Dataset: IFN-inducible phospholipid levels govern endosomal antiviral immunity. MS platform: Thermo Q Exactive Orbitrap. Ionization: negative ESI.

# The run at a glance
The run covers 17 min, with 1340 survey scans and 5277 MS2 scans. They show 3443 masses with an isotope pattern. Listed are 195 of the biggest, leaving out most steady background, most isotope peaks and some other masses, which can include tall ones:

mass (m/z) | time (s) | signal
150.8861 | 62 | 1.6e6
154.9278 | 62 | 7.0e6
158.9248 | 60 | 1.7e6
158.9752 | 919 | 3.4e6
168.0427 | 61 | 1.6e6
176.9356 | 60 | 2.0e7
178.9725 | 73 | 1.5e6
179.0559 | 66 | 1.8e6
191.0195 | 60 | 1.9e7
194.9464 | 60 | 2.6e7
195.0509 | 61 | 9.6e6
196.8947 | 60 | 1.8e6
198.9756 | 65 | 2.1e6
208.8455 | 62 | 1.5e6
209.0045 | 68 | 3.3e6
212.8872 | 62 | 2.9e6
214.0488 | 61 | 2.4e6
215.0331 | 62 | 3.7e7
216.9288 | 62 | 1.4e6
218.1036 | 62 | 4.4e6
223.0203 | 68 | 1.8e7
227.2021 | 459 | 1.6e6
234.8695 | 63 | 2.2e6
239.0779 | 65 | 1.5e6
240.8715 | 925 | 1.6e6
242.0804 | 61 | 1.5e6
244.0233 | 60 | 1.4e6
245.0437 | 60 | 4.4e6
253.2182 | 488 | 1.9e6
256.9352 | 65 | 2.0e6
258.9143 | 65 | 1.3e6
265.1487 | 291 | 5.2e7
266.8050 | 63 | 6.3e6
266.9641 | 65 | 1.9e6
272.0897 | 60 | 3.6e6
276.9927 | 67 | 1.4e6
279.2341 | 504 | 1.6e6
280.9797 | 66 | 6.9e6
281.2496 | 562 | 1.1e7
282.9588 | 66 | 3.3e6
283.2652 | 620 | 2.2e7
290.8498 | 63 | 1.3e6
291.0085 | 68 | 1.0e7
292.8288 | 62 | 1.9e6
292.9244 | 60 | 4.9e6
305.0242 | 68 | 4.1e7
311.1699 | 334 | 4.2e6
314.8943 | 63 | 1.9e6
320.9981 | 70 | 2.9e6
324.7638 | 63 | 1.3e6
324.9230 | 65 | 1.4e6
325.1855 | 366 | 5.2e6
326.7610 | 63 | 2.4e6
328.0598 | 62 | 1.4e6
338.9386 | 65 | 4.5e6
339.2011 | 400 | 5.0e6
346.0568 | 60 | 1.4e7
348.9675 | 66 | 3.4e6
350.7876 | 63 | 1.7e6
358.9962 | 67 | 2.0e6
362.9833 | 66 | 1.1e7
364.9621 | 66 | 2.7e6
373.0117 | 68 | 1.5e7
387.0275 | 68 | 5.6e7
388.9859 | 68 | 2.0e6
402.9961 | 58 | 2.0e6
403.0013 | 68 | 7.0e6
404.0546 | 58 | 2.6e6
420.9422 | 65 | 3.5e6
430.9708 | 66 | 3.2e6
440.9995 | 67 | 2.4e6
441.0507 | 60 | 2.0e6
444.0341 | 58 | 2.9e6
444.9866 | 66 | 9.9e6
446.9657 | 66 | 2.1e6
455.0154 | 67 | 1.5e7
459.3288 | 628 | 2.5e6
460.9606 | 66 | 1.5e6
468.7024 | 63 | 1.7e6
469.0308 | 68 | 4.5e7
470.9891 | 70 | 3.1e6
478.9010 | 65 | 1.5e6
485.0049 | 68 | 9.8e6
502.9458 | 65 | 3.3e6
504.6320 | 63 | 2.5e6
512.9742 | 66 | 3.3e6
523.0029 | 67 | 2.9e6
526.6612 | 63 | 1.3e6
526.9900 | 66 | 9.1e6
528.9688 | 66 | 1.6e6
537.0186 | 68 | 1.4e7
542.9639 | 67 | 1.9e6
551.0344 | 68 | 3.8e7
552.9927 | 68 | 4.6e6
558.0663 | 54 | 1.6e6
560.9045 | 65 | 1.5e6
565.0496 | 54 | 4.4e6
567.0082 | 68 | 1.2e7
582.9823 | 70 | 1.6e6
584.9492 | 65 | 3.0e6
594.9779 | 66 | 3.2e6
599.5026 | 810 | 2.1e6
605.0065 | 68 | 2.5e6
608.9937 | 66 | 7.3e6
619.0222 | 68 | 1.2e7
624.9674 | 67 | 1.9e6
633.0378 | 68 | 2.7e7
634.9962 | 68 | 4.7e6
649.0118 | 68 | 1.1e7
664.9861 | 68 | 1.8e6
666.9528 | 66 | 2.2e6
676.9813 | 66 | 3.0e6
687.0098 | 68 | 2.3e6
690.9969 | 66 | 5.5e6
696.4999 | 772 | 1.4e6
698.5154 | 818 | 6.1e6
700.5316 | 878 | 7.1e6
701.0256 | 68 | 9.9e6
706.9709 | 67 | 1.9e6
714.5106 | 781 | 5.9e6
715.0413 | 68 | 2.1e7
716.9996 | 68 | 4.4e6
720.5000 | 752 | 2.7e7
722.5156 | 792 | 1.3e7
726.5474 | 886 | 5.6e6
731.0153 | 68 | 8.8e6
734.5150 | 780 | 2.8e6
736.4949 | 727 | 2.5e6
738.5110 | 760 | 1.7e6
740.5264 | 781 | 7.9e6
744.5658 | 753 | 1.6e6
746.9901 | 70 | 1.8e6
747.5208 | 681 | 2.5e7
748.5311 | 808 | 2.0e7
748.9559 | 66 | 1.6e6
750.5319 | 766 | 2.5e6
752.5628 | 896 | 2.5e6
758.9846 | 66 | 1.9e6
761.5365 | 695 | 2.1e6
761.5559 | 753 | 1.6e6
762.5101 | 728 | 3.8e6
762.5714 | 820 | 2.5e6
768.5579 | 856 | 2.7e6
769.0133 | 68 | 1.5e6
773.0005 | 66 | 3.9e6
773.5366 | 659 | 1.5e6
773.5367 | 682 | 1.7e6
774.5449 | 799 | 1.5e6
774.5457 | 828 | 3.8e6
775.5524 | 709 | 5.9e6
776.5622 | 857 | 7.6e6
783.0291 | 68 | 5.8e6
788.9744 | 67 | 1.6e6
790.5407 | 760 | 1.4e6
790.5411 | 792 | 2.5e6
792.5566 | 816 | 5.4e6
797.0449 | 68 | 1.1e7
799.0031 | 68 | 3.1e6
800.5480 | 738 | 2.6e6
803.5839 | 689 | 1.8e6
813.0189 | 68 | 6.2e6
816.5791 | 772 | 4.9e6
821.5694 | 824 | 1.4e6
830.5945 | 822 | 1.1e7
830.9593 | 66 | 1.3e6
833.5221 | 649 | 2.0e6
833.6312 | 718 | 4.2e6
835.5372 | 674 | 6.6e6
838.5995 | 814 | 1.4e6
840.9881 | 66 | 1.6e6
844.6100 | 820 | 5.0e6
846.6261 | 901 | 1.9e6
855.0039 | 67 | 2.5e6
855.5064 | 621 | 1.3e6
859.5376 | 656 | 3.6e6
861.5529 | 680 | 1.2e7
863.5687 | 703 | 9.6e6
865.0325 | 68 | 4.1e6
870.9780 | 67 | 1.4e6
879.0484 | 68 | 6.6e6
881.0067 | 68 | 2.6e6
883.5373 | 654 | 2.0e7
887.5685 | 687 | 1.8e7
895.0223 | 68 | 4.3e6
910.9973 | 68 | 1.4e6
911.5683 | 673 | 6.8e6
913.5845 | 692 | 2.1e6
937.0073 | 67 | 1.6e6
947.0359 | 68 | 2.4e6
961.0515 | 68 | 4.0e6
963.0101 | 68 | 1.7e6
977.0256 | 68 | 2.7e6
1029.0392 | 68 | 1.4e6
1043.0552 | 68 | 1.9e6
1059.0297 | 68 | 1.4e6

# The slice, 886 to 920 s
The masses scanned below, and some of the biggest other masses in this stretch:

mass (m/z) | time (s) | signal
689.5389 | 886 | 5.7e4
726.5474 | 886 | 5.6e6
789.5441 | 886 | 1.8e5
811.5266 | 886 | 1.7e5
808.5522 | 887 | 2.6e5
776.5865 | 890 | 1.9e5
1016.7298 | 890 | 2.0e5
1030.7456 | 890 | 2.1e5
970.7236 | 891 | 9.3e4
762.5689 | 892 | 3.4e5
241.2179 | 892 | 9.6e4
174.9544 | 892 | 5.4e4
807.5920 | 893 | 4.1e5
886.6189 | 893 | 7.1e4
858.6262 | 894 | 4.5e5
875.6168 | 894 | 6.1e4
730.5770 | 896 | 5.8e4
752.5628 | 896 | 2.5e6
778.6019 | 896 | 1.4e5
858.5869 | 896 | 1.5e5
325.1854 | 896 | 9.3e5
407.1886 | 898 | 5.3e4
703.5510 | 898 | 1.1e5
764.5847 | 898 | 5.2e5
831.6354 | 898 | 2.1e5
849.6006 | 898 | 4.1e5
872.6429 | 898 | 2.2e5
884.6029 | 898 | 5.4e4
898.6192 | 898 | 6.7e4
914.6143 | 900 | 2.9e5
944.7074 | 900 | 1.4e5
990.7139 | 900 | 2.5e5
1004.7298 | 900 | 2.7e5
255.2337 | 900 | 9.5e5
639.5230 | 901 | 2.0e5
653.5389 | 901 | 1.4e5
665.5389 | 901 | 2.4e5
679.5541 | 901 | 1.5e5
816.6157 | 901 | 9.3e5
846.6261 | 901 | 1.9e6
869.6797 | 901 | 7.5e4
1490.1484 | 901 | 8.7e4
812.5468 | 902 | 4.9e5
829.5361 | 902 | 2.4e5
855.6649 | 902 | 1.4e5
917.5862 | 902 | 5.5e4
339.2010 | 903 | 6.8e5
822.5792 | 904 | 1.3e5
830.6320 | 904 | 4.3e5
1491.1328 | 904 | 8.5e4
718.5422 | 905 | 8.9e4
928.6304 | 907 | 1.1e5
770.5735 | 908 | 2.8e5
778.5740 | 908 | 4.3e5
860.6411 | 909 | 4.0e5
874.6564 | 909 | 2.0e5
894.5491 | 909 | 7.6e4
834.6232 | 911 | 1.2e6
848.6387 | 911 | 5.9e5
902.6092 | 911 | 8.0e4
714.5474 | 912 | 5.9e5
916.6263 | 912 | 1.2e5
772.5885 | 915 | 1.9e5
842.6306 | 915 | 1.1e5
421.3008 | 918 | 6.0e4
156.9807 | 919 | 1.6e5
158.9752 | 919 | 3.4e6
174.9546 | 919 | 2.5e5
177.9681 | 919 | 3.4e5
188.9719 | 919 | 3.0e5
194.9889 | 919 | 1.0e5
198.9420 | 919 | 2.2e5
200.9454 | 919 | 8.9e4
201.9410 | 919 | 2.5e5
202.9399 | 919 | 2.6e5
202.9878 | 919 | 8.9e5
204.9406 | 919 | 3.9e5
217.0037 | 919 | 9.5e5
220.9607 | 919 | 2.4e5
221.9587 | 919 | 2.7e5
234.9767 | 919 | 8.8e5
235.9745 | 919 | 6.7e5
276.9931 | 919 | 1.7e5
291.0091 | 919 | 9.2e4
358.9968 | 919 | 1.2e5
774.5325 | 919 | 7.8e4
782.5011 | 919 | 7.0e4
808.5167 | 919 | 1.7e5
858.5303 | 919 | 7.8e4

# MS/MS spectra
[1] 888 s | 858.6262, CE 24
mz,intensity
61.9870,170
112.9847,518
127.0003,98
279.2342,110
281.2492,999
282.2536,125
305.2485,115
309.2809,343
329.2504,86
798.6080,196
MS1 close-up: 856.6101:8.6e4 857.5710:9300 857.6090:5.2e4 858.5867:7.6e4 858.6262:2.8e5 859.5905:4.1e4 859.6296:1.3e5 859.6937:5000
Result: Level 3: PC 18:1_20:1 | C46H88NO8P | [M+HCOO]-.
Peak formulas, by exact mass: 309.2809 C20H37O2- | 305.2485 C20H33O2- | 281.2492 C18H33O2- | 279.2342 C18H31O2-

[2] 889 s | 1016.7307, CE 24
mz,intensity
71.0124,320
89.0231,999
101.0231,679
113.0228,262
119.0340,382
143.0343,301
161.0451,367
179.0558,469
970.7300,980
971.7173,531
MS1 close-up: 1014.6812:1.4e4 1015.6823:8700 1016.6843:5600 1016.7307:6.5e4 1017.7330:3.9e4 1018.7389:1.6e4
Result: Best ion formula, uncertain: C55H102NO15-. A better scan would help confirm this.

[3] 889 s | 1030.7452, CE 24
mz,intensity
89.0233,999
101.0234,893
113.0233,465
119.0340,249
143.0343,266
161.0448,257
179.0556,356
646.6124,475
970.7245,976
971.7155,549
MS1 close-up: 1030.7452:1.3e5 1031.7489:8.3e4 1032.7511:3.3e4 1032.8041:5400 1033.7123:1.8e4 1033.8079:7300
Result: Best ion formula, uncertain: C56H104NO15-.

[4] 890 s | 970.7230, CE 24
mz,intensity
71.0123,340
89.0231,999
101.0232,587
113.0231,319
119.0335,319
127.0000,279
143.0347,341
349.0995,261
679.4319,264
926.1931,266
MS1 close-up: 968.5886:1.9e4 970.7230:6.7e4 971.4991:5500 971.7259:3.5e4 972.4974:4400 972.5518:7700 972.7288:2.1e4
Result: Elutes with scan 3, and together they fit one molecule, C54H101NO13, as [M+CH3COO]- there and [M-H]- here. That would make the ion C54H100NO13-.

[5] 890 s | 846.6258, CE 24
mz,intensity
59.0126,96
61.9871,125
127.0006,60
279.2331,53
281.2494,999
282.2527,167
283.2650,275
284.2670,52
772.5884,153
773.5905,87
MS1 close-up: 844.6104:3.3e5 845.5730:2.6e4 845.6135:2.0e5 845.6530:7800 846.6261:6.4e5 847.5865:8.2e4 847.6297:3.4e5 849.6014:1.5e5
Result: Level 3: PC 18:0_18:1 | C44H86NO8P | [M+CH3COO]-.
Peak formulas, by exact mass: 772.5884 C43H83NO8P- (loss of C3H6O2) | 283.2650 C18H35O2- | 281.2494 C18H33O2- | 279.2331 C18H31O2-

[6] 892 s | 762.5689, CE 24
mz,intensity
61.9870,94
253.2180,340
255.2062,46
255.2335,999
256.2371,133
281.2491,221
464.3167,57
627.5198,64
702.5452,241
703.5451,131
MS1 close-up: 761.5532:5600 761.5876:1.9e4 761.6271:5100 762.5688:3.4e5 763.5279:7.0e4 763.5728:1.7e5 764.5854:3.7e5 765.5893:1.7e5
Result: Ion C41H81NO9P-, likely [M+HCOO]- of C40H80NO7P; structure open. Likely class: Glycerophospholipids.
Peak formulas, by exact mass: 702.5452 C39H77NO7P- (loss of C2H4O2) | 464.3167 C23H47NO6P- | 281.2491 C18H33O2- | 255.2335 C16H31O2- | 253.2180 C16H29O2-

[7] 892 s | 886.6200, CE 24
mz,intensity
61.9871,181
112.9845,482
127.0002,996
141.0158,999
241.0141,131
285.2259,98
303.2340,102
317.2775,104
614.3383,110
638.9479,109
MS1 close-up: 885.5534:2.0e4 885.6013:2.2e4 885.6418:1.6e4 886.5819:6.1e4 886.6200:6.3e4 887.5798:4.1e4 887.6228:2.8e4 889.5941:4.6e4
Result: Best ion formula, uncertain: C48H89NO11P-. Another ion of the same compound would help confirm this. Some main peaks are unassigned, so the spectrum may be mixed.

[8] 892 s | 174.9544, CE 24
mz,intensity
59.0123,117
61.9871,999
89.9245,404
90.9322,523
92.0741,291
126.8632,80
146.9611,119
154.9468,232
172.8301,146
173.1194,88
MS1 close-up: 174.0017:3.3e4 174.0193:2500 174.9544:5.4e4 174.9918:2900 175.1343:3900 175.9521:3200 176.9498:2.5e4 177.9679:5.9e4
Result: Reads as inorganic or metal-containing ion.

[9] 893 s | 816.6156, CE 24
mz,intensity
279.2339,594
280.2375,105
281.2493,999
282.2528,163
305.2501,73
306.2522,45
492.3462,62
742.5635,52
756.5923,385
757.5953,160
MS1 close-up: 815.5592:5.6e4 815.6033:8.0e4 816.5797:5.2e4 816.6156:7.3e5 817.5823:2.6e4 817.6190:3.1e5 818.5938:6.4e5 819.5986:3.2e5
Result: Ion C45H87NO9P-, likely [M+HCOO]- of C44H86NO7P; structure open. Likely class: Glycerophospholipids.
Peak formulas, by exact mass: 756.5923 C43H83NO7P- (loss of C2H4O2) | 492.3462 C25H51NO6P- | 305.2501 C20H33O2- | 281.2493 C18H33O2- | 279.2339 C18H31O2-

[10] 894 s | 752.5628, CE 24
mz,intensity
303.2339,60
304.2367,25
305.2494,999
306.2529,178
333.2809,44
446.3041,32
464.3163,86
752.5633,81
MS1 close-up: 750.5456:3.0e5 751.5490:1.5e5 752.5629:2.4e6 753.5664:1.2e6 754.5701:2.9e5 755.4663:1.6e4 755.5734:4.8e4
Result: Ion C43H79NO7P-, likely [M-H]- of C43H80NO7P; structure open. Likely class: Glycerophospholipids.
Peak formulas, by exact mass: 752.5633 C43H79NO7P- (precursor) | 464.3163 C23H47NO6P- | 333.2809 C22H37O2- | 305.2494 C20H33O2- | 303.2339 C20H31O2-

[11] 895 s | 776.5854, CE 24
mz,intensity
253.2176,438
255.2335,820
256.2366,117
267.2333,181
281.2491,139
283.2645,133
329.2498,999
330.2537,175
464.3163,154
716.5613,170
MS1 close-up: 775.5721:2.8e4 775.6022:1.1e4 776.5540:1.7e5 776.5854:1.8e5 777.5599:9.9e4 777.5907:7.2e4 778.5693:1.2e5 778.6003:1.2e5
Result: Best ion formula, uncertain: C42H83NO9P-. Likely class: Glycerophospholipids.
Peak formulas, by exact mass: 716.5613 C40H79NO7P- (loss of C2H4O2) | 464.3163 C23H47NO6P- | 329.2498 C22H33O2- | 283.2645 C18H35O2- | 281.2491 C18H33O2- | 267.2333 C17H31O2- | 255.2335 C16H31O2- | 253.2176 C16H29O2-

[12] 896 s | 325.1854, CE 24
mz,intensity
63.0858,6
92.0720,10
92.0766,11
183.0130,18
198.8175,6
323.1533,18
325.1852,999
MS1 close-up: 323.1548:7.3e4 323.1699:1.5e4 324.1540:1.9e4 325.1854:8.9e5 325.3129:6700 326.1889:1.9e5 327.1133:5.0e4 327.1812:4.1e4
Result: Ion C18H29O3S-, likely [M-H]- of C18H30O3S; structure open.

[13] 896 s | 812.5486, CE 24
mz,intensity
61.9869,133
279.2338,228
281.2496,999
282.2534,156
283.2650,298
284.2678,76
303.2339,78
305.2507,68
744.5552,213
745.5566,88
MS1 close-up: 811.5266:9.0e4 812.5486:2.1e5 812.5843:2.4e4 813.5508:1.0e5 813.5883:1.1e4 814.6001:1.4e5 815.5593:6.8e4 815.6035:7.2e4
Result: Best ion formula, uncertain: C44H79NO10P-.
Peak formulas, by exact mass: 303.2339 C20H31O2- | 283.2650 C18H35O2- | 281.2496 C18H33O2- | 279.2338 C18H31O2-

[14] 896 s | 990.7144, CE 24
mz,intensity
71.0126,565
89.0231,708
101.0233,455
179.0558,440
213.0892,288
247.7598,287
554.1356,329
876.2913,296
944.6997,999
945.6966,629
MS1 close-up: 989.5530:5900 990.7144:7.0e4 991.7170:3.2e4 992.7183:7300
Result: Best ion formula, uncertain: C53H100NO15-. A better scan would help confirm this.

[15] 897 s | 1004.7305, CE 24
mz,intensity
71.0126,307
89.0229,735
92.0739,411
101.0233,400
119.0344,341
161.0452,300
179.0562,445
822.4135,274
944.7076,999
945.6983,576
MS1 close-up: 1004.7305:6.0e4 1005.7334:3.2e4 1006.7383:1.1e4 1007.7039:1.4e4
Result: Probably Hex2Cer 41:1;O2, C53H101NO13, as [M+HCOO]-.

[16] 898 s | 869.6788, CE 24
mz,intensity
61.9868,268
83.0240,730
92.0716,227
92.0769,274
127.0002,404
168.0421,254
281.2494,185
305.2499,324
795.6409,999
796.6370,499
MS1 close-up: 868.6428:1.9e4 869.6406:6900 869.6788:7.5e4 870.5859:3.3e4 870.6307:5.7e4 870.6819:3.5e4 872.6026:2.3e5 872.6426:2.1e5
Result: Best ion formula, uncertain: C49H94N2O8P-.
Peak formulas, by exact mass: 795.6409 C46H88N2O6P- (loss of C3H6O2) | 305.2499 C20H33O2- | 281.2494 C18H33O2- | 92.0716 C3H10NO2-

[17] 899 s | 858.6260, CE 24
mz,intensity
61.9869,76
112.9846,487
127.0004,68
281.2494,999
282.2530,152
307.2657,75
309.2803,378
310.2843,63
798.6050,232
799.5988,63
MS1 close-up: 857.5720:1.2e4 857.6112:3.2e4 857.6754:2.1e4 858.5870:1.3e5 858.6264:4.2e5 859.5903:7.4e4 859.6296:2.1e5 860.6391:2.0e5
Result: Fragments are those of a phosphatidylcholine. Mass fits PC 18:1_20:1, C46H88NO8P, as [M+HCOO]-.
Peak formulas, by exact mass: 798.6050 C45H85NO8P- (loss of C2H4O2) | 309.2803 C20H37O2- | 307.2657 C20H35O2- | 281.2494 C18H33O2-

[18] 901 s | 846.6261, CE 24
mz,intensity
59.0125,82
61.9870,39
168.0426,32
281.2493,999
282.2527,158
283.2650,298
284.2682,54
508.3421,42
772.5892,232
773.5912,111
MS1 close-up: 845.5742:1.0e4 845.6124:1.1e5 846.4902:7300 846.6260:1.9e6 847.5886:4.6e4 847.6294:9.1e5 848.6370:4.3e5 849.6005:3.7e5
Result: Fragments are those of a phosphatidylcholine. Mass fits PC 18:0_18:1, C44H86NO8P, as [M+CH3COO]-.
Peak formulas, by exact mass: 772.5892 C43H83NO8P- (loss of C3H6O2) | 508.3421 C25H51NO7P- | 283.2650 C18H35O2- | 281.2493 C18H33O2-

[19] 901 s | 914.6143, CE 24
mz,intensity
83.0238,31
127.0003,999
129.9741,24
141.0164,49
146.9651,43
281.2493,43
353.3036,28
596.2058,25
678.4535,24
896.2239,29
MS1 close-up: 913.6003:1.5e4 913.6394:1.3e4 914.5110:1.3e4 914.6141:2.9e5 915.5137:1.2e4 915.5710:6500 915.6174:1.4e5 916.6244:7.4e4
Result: The ion is C47H90NNaO12P-. Another ion of the same compound would help confirm this.

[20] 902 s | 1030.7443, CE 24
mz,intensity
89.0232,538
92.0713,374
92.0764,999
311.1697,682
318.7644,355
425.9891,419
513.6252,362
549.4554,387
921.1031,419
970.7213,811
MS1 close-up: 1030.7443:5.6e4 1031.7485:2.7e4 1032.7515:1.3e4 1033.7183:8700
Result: Best ion formula, uncertain: C56H104NO15-. Some main peaks are unassigned, so the spectrum may be mixed.

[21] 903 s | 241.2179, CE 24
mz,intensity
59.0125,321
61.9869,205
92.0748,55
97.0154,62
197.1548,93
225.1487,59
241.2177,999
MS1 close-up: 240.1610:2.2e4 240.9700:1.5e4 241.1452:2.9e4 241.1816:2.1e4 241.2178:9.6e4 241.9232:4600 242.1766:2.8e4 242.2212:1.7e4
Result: The ion is C15H29O2-. Possibly formed in the source.

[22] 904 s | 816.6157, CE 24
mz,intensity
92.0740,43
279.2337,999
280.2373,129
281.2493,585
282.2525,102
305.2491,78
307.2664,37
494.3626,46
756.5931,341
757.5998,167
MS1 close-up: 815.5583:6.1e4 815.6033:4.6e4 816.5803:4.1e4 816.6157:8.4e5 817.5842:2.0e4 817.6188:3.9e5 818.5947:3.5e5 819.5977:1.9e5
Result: Ion C45H87NO9P-, likely [M+HCOO]- of C44H86NO7P; structure open. Likely class: Glycerophospholipids.
Peak formulas, by exact mass: 756.5931 C43H83NO7P- (loss of C2H4O2) | 494.3626 C25H53NO6P- | 305.2491 C20H33O2- | 281.2493 C18H33O2- | 279.2337 C18H31O2-

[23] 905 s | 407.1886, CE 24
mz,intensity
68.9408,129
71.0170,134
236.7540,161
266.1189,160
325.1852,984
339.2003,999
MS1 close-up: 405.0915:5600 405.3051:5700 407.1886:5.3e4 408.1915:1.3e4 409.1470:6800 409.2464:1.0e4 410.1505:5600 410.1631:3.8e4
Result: Best ion formula, uncertain: C20H32NaO5S-. Another ion of the same compound would help confirm this.
Peak formulas, by exact mass: 339.2003 C19H31O3S- (loss of CHNaO2) | 325.1852 C18H29O3S- (loss of C2H3NaO2)

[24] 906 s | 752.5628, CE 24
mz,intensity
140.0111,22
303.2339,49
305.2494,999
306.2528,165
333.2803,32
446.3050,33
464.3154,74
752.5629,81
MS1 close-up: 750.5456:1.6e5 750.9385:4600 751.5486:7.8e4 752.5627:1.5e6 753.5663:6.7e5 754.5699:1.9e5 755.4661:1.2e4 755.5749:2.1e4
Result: Ion C43H79NO7P-, likely [M-H]- of C43H80NO7P; structure open. Likely class: Glycerophospholipids.
Peak formulas, by exact mass: 752.5629 C43H79NO7P- (precursor) | 464.3154 C23H47NO6P- | 305.2494 C20H33O2- | 303.2339 C20H31O2-

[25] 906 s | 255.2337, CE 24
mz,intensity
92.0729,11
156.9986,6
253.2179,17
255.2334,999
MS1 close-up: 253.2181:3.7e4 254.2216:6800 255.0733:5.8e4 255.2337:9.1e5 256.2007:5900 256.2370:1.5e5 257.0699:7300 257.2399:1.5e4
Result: Best ion formula, uncertain: C16H31O2-. Possibly formed in the source.

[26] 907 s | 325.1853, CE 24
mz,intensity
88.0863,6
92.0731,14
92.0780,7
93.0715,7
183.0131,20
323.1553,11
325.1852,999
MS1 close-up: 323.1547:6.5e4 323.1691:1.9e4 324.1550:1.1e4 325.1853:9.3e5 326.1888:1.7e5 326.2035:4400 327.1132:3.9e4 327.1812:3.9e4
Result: Ion C18H29O3S-, likely [M-H]- of C18H30O3S; structure open.

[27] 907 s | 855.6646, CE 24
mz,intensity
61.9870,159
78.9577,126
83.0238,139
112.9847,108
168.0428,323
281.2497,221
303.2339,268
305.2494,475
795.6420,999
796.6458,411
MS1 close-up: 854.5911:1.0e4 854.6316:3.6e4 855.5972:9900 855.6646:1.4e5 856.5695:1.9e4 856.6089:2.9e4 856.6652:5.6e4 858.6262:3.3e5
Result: [M+HCOO]- of SM 42:3;O2, C47H91N2O6P (rule-based lipid annotation).
Peak formulas, by exact mass: 795.6420 C46H88N2O6P- (loss of C2H4O2) | 305.2494 C20H33O2- | 303.2339 C20H31O2- | 281.2497 C18H33O2- | 168.0428 C4H11NO4P-

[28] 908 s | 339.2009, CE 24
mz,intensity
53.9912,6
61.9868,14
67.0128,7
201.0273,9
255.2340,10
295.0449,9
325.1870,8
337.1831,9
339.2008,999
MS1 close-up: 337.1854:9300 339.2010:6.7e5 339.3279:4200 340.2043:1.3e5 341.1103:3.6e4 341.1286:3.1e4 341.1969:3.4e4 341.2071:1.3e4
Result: Best ion formula, uncertain: C19H31O3S-. A better scan would help confirm this.

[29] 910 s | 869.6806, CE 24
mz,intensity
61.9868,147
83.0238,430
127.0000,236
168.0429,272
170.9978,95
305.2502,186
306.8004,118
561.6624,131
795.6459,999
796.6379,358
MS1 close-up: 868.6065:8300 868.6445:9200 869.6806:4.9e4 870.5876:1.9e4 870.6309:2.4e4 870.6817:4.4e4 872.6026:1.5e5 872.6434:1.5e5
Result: Best ion formula, uncertain: C49H94N2O8P-.

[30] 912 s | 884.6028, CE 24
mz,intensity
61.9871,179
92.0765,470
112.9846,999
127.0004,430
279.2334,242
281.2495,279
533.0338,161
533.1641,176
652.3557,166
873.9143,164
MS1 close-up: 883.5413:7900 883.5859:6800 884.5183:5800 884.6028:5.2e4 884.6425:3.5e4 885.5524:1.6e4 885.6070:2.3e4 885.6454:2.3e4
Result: This mass peaks at the same time as that of scan 9, and the two masses fit one molecule, C44H86NO7P, as [M+HCOO]- there and [M+HCOO+HCOONa]- here. That would make the ion C46H88NNaO11P-.

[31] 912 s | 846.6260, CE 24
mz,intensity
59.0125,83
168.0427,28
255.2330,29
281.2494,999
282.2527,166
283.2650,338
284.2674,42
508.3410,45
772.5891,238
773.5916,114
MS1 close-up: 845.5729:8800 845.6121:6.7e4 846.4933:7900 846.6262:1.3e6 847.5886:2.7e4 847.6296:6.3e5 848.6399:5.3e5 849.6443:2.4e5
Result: Level 3: PC 18:0_18:1 | C44H86NO8P | [M+CH3COO]-.
Peak formulas, by exact mass: 772.5891 C43H83NO8P- (loss of C3H6O2) | 508.3410 C25H51NO7P- | 283.2650 C18H35O2- | 281.2494 C18H33O2-

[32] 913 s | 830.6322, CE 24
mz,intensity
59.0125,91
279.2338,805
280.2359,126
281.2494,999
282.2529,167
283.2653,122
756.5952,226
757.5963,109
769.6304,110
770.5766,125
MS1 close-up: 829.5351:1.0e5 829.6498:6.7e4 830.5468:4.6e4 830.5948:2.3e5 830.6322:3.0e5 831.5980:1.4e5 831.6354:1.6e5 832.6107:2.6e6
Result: A weak lead: PC O-36:2, C44H86NO7P, [M+CH3COO]-.
Peak formulas, by exact mass: 283.2653 C18H35O2- | 281.2494 C18H33O2- | 279.2338 C18H31O2-

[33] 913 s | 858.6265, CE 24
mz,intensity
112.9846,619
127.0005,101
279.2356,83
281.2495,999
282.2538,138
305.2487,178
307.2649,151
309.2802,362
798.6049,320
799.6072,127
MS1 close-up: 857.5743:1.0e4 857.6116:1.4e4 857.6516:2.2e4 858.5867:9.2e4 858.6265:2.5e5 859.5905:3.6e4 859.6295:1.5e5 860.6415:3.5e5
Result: [M+HCOO]- of PC 18:1_20:1, C46H88NO8P (rule-based lipid annotation).
Peak formulas, by exact mass: 798.6049 C45H85NO8P- (loss of C2H4O2) | 309.2802 C20H37O2- | 307.2649 C20H35O2- | 305.2487 C20H33O2- | 281.2495 C18H33O2-

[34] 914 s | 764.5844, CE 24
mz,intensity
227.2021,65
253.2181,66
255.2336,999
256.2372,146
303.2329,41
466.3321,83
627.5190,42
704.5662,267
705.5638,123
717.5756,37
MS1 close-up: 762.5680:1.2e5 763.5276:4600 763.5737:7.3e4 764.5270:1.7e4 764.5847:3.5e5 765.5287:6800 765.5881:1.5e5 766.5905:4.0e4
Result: Ion C41H83NO9P-, likely [M+HCOO]- of C40H82NO7P; structure open. Likely class: Glycerophospholipids.
Peak formulas, by exact mass: 466.3321 C23H49NO6P- | 303.2329 C20H31O2- | 255.2336 C16H31O2- | 253.2181 C16H29O2- | 227.2021 C14H27O2-

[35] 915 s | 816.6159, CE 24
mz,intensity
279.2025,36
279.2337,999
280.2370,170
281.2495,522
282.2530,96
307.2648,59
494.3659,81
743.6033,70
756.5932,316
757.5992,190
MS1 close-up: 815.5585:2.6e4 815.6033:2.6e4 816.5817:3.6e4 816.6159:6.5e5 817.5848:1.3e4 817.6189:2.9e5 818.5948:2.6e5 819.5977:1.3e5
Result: Elutes with scan 32, and the two masses fit one molecule, C44H86NO7P, as [M+CH3COO]- there and [M+HCOO]- here. The ion is then C45H87NO9P-.
Peak formulas, by exact mass: 756.5932 C43H83NO7P- (loss of C2H4O2) | 307.2648 C20H35O2- | 281.2495 C18H33O2- | 279.2337 C18H31O2-

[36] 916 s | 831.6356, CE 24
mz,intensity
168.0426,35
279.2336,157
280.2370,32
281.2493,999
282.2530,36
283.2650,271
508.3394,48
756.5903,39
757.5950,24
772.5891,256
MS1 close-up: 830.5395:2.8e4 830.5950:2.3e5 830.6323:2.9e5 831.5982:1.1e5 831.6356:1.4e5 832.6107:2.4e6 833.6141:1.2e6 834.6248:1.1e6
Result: A weak lead: PC O-36:2, C44H86NO7P, [M+CH3COO]-. What was isolated is the M+1 isotope of that ion.

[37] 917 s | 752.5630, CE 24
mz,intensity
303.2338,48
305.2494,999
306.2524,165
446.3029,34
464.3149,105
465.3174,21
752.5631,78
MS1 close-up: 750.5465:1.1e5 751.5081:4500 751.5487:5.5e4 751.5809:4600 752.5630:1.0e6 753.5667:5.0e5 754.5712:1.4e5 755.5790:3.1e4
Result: Ion C43H79NO7P-, likely [M-H]- of C43H80NO7P; structure open. Likely class: Glycerophospholipids.
Peak formulas, by exact mass: 752.5631 C43H79NO7P- (precursor) | 464.3149 C23H47NO6P- | 305.2494 C20H33O2- | 303.2338 C20H31O2-

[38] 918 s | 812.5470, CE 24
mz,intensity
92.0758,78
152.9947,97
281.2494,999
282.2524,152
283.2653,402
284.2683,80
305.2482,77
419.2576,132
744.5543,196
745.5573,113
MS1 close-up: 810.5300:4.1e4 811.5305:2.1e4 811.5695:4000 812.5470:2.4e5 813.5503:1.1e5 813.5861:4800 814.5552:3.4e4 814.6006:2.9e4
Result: A weak lead: PE 38:4, C43H78NO8P, [M+HCOO]-.
Peak formulas, by exact mass: 419.2576 C21H40O6P- | 283.2653 C18H35O2- | 281.2494 C18H33O2-

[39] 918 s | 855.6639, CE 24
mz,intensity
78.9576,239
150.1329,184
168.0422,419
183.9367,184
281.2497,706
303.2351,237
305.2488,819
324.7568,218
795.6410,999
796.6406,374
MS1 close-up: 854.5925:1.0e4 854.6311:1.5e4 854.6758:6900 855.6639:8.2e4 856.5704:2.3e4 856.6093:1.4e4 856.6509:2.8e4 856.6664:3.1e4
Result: Level 3: SM 42:3;O2 | C47H91N2O6P | [M+HCOO]-.
Peak formulas, by exact mass: 795.6410 C46H88N2O6P- (loss of C2H4O2) | 305.2488 C20H33O2- | 281.2497 C18H33O2- | 168.0422 C8H8O4-•

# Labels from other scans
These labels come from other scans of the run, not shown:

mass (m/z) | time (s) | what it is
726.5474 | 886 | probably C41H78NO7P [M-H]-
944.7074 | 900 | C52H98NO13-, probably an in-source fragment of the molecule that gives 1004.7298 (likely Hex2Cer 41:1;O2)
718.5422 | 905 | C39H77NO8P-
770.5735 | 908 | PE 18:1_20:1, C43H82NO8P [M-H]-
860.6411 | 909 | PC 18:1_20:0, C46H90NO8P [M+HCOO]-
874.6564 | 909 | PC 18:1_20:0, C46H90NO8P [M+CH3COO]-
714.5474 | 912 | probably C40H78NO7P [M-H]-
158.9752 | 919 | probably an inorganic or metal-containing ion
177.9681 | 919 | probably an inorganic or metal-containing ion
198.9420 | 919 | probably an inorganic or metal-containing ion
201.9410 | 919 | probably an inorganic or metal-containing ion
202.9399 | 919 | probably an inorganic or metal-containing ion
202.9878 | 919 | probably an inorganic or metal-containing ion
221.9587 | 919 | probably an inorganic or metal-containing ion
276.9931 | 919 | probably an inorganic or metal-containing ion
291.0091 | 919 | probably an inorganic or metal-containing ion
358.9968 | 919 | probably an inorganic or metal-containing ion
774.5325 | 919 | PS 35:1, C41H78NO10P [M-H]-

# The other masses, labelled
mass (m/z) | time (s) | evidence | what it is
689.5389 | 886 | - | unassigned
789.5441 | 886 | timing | probably [M+NO3]- of the molecule that gives 726.5474 (C41H78NO7P)
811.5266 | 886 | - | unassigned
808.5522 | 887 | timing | probably [M-H+CH3COONa]- of the molecule that gives 726.5474 (C41H78NO7P)
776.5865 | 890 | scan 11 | tentatively C42H83NO9P-
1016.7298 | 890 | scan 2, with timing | probably [M+HCOO]- of the molecule that gives 1030.7456 (tentatively C54H101NO13)
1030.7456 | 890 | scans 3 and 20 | tentatively C56H104NO15-, which with 970.7236 and 1016.7298 fits [M+CH3COO]- of C54H101NO13
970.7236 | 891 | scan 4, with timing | probably [M-H]- of the molecule that gives 1030.7456 (tentatively C54H101NO13)
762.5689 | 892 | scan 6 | probably C40H80NO7P [M+HCOO]-
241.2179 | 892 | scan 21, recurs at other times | probably C15H29O2- (perhaps background, or a peak's tail)
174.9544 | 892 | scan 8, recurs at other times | probably an inorganic or metal-containing ion (perhaps background, or a peak's tail)
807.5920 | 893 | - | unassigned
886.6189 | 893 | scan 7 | tentatively C48H89NO11P- (the spectrum may be mixed)
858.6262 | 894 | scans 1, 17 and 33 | PC 18:1_20:1, C46H88NO8P [M+HCOO]-
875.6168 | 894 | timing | probably [M+NO3]- of the molecule that gives 858.6262 (PC 18:1_20:1)
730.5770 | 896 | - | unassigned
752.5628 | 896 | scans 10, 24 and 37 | probably C43H80NO7P [M-H]-
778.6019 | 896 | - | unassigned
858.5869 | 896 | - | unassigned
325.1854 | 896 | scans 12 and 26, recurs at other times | probably C18H30O3S [M-H]- (perhaps background, or a peak's tail)
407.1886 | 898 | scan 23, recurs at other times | tentatively C20H32NaO5S- (perhaps background, or a peak's tail)
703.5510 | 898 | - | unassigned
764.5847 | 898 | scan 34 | probably C40H82NO7P [M+HCOO]-
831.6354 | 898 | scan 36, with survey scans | probably an isotope peak of 830.6320
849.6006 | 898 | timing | probably [M+NO3]- of the molecule that gives 846.6261 (PC 18:0_18:1)
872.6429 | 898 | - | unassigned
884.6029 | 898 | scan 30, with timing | tentatively C46H88NNaO11P-, though it may just be [M+CF3COO]- of the molecule that gives 830.6320 (tentatively PC O-36:2)
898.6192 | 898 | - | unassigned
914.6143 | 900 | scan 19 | probably C47H90NNaO12P-
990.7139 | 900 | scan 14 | tentatively C53H100NO15-
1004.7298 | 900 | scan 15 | likely Hex2Cer 41:1;O2, C53H101NO13 [M+HCOO]-
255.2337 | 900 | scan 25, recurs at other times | tentatively C16H31O2- (perhaps background, or a peak's tail)
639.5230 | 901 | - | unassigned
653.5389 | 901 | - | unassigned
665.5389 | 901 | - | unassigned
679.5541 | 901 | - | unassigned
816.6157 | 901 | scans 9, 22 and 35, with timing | probably [M+HCOO]- of the molecule that gives 830.6320 (tentatively PC O-36:2)
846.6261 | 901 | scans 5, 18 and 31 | PC 18:0_18:1, C44H86NO8P [M+CH3COO]-
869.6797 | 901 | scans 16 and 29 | tentatively C49H94N2O8P-
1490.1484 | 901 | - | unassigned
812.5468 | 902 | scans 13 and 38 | tentatively PE 38:4, C43H78NO8P [M+HCOO]-
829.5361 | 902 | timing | probably [M+NO3]- of the molecule that gives 812.5468 (tentatively PE 38:4)
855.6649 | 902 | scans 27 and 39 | SM 42:3;O2, C47H91N2O6P [M+HCOO]-
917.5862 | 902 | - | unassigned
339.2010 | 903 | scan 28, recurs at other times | tentatively C19H31O3S- (perhaps background, or a peak's tail)
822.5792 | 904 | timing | probably [M+Cl]- of the molecule that gives 846.6261 (PC 18:0_18:1)
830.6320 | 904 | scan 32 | tentatively PC O-36:2, C44H86NO7P [M+CH3COO]-
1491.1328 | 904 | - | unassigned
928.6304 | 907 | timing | probably [M+HCOO+HCOONa]- of the molecule that gives 860.6411 (PC 18:1_20:0)
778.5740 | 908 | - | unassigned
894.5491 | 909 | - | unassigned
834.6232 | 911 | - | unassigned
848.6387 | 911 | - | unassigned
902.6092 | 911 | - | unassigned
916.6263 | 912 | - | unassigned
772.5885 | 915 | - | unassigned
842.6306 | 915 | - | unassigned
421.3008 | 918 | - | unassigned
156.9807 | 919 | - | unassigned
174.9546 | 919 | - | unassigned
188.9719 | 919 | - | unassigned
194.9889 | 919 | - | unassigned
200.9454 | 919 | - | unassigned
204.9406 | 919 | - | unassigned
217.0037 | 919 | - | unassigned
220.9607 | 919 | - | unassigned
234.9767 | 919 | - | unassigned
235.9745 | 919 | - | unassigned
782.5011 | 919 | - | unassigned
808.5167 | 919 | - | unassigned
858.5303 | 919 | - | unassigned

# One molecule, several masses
- At 886 s, 3 masses probably come from one molecule, C41H78NO7P: 726.5474 [M-H]-, 789.5441 [M+NO3]- and 808.5522 [M-H+CH3COONa]-.
- At 890 s, 3 masses probably come from one molecule, C54H101NO13: 1030.7456 [M+CH3COO]-, 970.7236 [M-H]- and 1016.7298 [M+HCOO]-.
- At 894 s, 2 masses probably come from one molecule, PC 18:1_20:1 (C46H88NO8P): 858.6262 [M+HCOO]- and 875.6168 [M+NO3]-.
- At 900 s, 2 masses probably come from one molecule, likely Hex2Cer 41:1;O2 (C53H101NO13): 1004.7298 [M+HCOO]- and 944.7074 fragment.
- At 901 s, 3 masses probably come from one molecule, PC 18:0_18:1 (C44H86NO8P): 846.6261 [M+CH3COO]-, 822.5792 [M+Cl]- and 849.6006 [M+NO3]-.
- At 902 s, 2 masses probably come from one molecule, tentatively PE 38:4 (C43H78NO8P): 812.5468 [M+HCOO]- and 829.5361 [M+NO3]-.
- At 904 s, 2 masses probably come from one molecule, tentatively PC O-36:2 (C44H86NO7P): 830.6320 [M+CH3COO]- and 816.6157 [M+HCOO]-.
- At 909 s, 2 masses probably come from one molecule, PC 18:1_20:0 (C46H90NO8P): 860.6411 [M+HCOO]- and 928.6304 [M+HCOO+HCOONa]-.